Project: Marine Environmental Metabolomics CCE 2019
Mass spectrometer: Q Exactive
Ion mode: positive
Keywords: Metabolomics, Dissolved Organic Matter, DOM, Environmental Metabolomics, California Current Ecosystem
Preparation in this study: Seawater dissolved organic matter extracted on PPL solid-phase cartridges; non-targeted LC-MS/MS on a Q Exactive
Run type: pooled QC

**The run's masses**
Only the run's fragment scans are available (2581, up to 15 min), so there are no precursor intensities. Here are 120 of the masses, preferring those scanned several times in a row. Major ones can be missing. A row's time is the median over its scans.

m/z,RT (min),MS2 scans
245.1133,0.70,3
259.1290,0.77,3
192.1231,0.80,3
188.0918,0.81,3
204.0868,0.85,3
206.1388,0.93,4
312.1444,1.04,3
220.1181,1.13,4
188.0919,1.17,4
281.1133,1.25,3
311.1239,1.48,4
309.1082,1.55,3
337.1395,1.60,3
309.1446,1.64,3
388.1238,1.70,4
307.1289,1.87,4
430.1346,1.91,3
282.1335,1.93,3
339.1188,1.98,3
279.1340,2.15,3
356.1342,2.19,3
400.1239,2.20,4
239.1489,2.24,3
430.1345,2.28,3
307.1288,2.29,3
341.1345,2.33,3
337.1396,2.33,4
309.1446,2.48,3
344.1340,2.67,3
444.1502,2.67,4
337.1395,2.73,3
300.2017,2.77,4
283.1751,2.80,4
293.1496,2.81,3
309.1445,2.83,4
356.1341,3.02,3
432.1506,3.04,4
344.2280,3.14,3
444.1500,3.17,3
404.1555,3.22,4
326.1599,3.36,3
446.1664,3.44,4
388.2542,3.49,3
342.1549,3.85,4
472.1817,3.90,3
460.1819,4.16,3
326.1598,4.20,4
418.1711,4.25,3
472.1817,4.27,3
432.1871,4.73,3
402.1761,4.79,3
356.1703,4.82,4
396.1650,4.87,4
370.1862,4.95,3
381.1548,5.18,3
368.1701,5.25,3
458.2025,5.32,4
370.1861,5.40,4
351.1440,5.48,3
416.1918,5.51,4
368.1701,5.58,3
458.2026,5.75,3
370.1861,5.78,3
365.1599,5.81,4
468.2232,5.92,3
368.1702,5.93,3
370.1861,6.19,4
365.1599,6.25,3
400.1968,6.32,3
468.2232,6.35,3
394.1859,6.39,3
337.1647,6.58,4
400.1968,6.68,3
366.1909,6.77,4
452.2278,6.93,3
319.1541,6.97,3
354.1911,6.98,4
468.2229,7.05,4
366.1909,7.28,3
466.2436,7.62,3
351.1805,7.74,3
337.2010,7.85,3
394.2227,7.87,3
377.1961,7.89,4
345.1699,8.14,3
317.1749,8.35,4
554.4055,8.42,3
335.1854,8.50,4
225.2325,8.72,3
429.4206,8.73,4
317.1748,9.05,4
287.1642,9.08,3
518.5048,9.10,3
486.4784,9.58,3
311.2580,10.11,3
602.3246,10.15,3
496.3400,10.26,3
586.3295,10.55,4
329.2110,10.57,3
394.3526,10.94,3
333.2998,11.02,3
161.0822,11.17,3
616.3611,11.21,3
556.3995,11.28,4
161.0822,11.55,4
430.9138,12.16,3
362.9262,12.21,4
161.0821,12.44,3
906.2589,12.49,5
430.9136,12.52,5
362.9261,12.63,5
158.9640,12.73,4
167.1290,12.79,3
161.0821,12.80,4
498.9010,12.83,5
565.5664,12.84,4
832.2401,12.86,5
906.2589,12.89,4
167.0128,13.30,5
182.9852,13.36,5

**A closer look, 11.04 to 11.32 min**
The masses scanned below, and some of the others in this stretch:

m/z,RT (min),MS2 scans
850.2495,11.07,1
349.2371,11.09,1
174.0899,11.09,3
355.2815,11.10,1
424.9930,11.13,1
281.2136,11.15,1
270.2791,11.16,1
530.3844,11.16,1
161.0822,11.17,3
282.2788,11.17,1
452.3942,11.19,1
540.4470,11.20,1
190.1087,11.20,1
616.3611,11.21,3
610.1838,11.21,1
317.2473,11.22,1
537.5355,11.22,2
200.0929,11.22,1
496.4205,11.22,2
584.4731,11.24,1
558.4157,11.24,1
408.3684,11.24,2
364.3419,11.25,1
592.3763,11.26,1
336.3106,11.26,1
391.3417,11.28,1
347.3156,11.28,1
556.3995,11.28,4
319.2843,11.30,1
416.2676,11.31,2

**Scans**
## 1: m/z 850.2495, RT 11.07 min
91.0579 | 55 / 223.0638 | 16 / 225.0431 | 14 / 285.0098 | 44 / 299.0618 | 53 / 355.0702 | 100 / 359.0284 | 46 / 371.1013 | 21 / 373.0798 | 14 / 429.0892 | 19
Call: Likely siloxane background ion.

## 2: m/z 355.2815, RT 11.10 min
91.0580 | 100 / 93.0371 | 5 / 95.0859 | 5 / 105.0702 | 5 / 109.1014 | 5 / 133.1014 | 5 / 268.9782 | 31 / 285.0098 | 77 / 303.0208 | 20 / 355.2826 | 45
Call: Ion formula C19H40NaO4+; adduct and structure open. Another ion of the same compound would help confirm this. Some main peaks are unassigned, so the spectrum may be mixed.

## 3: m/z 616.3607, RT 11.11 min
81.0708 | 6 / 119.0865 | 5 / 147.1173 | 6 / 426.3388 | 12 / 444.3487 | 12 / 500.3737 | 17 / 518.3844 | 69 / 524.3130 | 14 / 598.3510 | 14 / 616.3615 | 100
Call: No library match. Ranked ion formulas (unconfirmed): C31H55NO9P+ 0.89. Top candidate: [M+H]+ of C31H54NO9P. Assuming C31H55NO9P+: assigned ions: 598.3510 C31H53NO8P+, 518.3844 C31H52NO5+, 444.3487 C28H46NO3+, 426.3388 C28H44NO2+, 147.1173 C11H15+, 119.0865 C9H11+, 81.0708 C6H9+. Losses from the precursor: H2O to 598.3510, H3PO4 to 518.3844.

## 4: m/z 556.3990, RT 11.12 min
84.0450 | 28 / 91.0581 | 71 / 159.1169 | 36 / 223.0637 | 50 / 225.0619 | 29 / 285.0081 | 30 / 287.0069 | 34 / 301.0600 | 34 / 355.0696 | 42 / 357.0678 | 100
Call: Ion formula C34H54NO5+; adduct and structure open. A better scan would help confirm this. Some main peaks are unassigned, so the spectrum may be mixed.

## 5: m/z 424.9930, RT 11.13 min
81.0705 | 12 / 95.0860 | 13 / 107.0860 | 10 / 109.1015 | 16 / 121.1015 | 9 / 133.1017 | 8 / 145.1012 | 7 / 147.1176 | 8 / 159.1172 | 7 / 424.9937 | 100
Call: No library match. No confident formula. Fragments with one fitting formula: 159.1172 C12H15+, 147.1176 C11H15+, 133.1017 C10H13+, 121.1015 C9H13+, 109.1015 C8H13+, 107.0860 C8H11+, 95.0860 C7H11+, 81.0705 C6H9+.

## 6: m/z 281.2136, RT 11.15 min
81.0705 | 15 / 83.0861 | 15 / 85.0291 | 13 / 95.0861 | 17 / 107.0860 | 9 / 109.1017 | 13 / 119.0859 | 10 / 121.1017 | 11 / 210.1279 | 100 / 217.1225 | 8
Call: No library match. No confident formula. Fragments with one fitting formula: 121.1017 C9H13+, 109.1017 C8H13+, 107.0860 C8H11+, 95.0861 C7H11+, 85.0291 C4H5O2+, 83.0861 C6H11+, 81.0705 C6H9+.

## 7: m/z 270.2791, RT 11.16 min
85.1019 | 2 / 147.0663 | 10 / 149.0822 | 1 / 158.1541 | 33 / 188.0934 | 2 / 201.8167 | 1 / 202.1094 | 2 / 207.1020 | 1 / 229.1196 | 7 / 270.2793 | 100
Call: Tentative composition C17H36NO+. A better scan would help confirm this.
Candidates for C17H35NO [M+H]+, with the chance of each: Capsi-amide, CC(=O)NCCCCCCCCCCCCC(C)C: 0.21; not listed: 0.79
Peaks: m/z 85.1019 C6H13+; m/z 158.1541 C9H20NO+; m/z 270.2793 C17H36NO+ (precursor)

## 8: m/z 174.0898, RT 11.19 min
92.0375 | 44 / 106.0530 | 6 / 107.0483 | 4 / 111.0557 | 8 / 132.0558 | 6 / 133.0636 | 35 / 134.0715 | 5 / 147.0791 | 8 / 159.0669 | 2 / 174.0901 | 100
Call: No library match. No confident formula. Losses from the precursor: HCN to 147.0791. Fragments with one fitting formula: 134.0715 C7H8N3+, 132.0558 C7H6N3+.

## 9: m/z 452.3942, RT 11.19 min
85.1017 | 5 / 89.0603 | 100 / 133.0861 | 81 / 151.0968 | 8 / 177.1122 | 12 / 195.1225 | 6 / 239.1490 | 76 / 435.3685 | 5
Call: Likely CCCCCCCCCCCCCCOCCOCCOCCOCCOCCO or a close isomer (C24H50O6, [M+NH4]+). Likely class: Organooxygen compounds.
Peaks: m/z 85.1017 C6H13+; m/z 151.0968 C6H15O4+; m/z 195.1225 C8H19O5+; m/z 239.1490 C10H23O6+; m/z 435.3685 C24H51O6+

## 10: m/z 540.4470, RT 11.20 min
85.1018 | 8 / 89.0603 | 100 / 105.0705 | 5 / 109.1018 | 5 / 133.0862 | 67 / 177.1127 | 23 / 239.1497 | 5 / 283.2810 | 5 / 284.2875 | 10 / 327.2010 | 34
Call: Tentative composition C28H62NO8+. A better scan would help confirm this.
Candidates for C28H58O8 [M+NH4]+, with the chance of each: CCCCCCCCCCCCCCOCCOCCOCCOCCOCCOCCOCCO: 0.24; not listed: 0.76
Peaks: m/z 85.1018 C6H13+; m/z 105.0705 C8H9+; m/z 109.1018 C8H13+; m/z 239.1497 C10H23O6+

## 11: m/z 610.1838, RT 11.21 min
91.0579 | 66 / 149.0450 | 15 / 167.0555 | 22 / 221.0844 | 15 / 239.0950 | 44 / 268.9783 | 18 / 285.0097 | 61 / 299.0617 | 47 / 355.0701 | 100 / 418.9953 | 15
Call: Likely siloxane background ion.

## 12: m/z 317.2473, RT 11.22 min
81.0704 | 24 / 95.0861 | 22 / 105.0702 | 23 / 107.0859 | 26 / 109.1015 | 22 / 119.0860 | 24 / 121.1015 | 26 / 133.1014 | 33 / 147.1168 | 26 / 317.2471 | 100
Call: A weak lead: FA 20:5 methyl ester, C21H32O2, [M+H]+.
Peaks: m/z 81.0704 C6H9+; m/z 95.0861 C7H11+; m/z 105.0702 C8H9+; m/z 107.0859 C8H11+; m/z 109.1015 C8H13+; m/z 119.0860 C9H11+; m/z 121.1015 C9H13+; m/z 133.1014 C10H13+; m/z 147.1168 C11H15+; m/z 317.2471 C21H33O2+ (precursor)

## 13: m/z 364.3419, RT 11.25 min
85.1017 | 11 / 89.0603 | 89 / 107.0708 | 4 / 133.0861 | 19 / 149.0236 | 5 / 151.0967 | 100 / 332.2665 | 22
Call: [M+NH4]+ of C20H42O4; a weak lead is 2-[2-(2-tetradecoxyethoxy)ethoxy]ethanol, CCCCCCCCCCCCCCOCCOCCOCCO or something close to it. Likely class: Organooxygen compounds.
Peaks: m/z 85.1017 C6H13+; m/z 107.0708 C4H11O3+; m/z 151.0967 C6H15O4+

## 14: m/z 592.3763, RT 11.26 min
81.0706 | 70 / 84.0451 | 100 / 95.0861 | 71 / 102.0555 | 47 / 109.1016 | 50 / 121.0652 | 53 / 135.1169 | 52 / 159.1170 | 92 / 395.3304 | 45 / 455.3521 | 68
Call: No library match. Ranked ion formulas (unconfirmed): C33H55NO6P+ 0.62. Assuming C33H55NO6P+: assigned ions: 395.3304 C21H48O4P+, 159.1170 C12H15+, 135.1169 C10H15+, 121.0652 C8H9O+, 109.1016 C8H13+, 102.0555 C4H8NO2+, 95.0861 C7H11+, 84.0451 C4H6NO+, 81.0706 C6H9+.

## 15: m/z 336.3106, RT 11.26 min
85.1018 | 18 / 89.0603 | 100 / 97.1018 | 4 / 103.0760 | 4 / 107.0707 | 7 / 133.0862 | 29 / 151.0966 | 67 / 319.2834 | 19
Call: Likely Triethylene Glycol Monododecyl Ether, CCCCCCCCCCCCOCCOCCOCCO or a close isomer (C18H38O4, [M+NH4]+).
Peaks: m/z 85.1018 C6H13+; m/z 97.1018 C7H13+; m/z 103.0760 C5H11O2+; m/z 107.0707 C4H11O3+; m/z 151.0966 C6H15O4+

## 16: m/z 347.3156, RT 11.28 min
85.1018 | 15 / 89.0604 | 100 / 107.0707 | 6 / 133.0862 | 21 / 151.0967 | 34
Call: Elutes with scan 13, and the two masses fit one molecule, C20H42O4, as [M+NH4]+ there and [M+H]+ here. Likely 2-[2-(2-tetradecoxyethoxy)ethoxy]ethanol, CCCCCCCCCCCCCCOCCOCCOCCO or a close isomer (C20H42O4, [M+H]+). Likely class: Organooxygen compounds.
Peaks: m/z 85.1018 C6H13+; m/z 107.0707 C4H11O3+; m/z 151.0967 C6H15O4+

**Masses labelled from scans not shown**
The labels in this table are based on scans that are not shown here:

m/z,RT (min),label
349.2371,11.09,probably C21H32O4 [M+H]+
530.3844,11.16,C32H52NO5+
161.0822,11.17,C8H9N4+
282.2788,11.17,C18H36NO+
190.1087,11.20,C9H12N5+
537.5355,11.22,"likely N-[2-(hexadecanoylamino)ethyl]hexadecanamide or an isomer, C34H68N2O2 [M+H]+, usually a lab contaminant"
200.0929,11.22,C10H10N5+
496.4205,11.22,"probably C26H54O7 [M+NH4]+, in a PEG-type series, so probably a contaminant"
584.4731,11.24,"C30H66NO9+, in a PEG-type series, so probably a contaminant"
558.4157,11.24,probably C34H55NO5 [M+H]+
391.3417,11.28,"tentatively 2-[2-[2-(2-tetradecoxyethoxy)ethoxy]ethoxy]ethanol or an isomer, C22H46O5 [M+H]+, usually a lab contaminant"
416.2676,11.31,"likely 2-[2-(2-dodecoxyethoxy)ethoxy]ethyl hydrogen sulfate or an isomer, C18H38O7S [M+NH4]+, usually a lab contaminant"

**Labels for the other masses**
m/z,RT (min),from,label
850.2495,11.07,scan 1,probably a siloxane background ion
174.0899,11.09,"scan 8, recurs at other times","unassigned (perhaps background, or a peak's tail)"
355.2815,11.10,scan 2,probably C19H40NaO4+ (the spectrum may be mixed)
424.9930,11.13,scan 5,unassigned
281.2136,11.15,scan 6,unassigned
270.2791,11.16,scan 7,tentatively C17H36NO+
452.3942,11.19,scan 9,"likely CCCCCCCCCCCCCCOCCOCCOCCOCCOCCO or an isomer, C24H50O6 [M+NH4]+, usually a lab contaminant"
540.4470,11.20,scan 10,"tentatively C28H62NO8+, in a PEG-type series, so probably a contaminant"
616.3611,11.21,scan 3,unassigned
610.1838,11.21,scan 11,probably a siloxane background ion
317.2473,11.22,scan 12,"tentatively FA 20:5 methyl ester, C21H32O2 [M+H]+"
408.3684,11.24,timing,"probably [M+NH4]+ of the molecule that gives 391.3417 (C22H46O5), usually a lab contaminant"
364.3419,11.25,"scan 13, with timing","probably [M+NH4]+ of the molecule that gives 347.3156 (likely 2-[2-(2-tetradecoxyethoxy)ethoxy]ethanol or an isomer), usually a lab contaminant"
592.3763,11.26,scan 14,unassigned
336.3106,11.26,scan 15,"likely Triethylene Glycol Monododecyl Ether or an isomer, C18H38O4 [M+NH4]+, usually a lab contaminant"
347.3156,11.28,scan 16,"likely 2-[2-(2-tetradecoxyethoxy)ethoxy]ethanol or an isomer, C20H42O4 [M+H]+, usually a lab contaminant"
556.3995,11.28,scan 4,probably C34H54NO5+ (the spectrum may be mixed)
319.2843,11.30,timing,"probably [M+H]+ of the molecule that gives 336.3106 (likely Triethylene Glycol Monododecyl Ether or an isomer), usually a lab contaminant"

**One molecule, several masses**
- At 11.26 min, 2 masses probably come from one molecule, likely Triethylene Glycol Monododecyl Ether or an isomer (C18H38O4), usually a lab contaminant: 336.3106 [M+NH4]+ and 319.2843 [M+H]+.
- At 11.28 min, 2 masses probably come from one molecule, tentatively 2-[2-[2-(2-tetradecoxyethoxy)ethoxy]ethoxy]ethanol or an isomer (C22H46O5), usually a lab contaminant: 391.3417 [M+H]+ and 408.3684 [M+NH4]+.
- At 11.28 min, 2 masses probably come from one molecule, likely 2-[2-(2-tetradecoxyethoxy)ethoxy]ethanol or an isomer (C20H42O4), usually a lab contaminant: 347.3156 [M+H]+ and 364.3419 [M+NH4]+.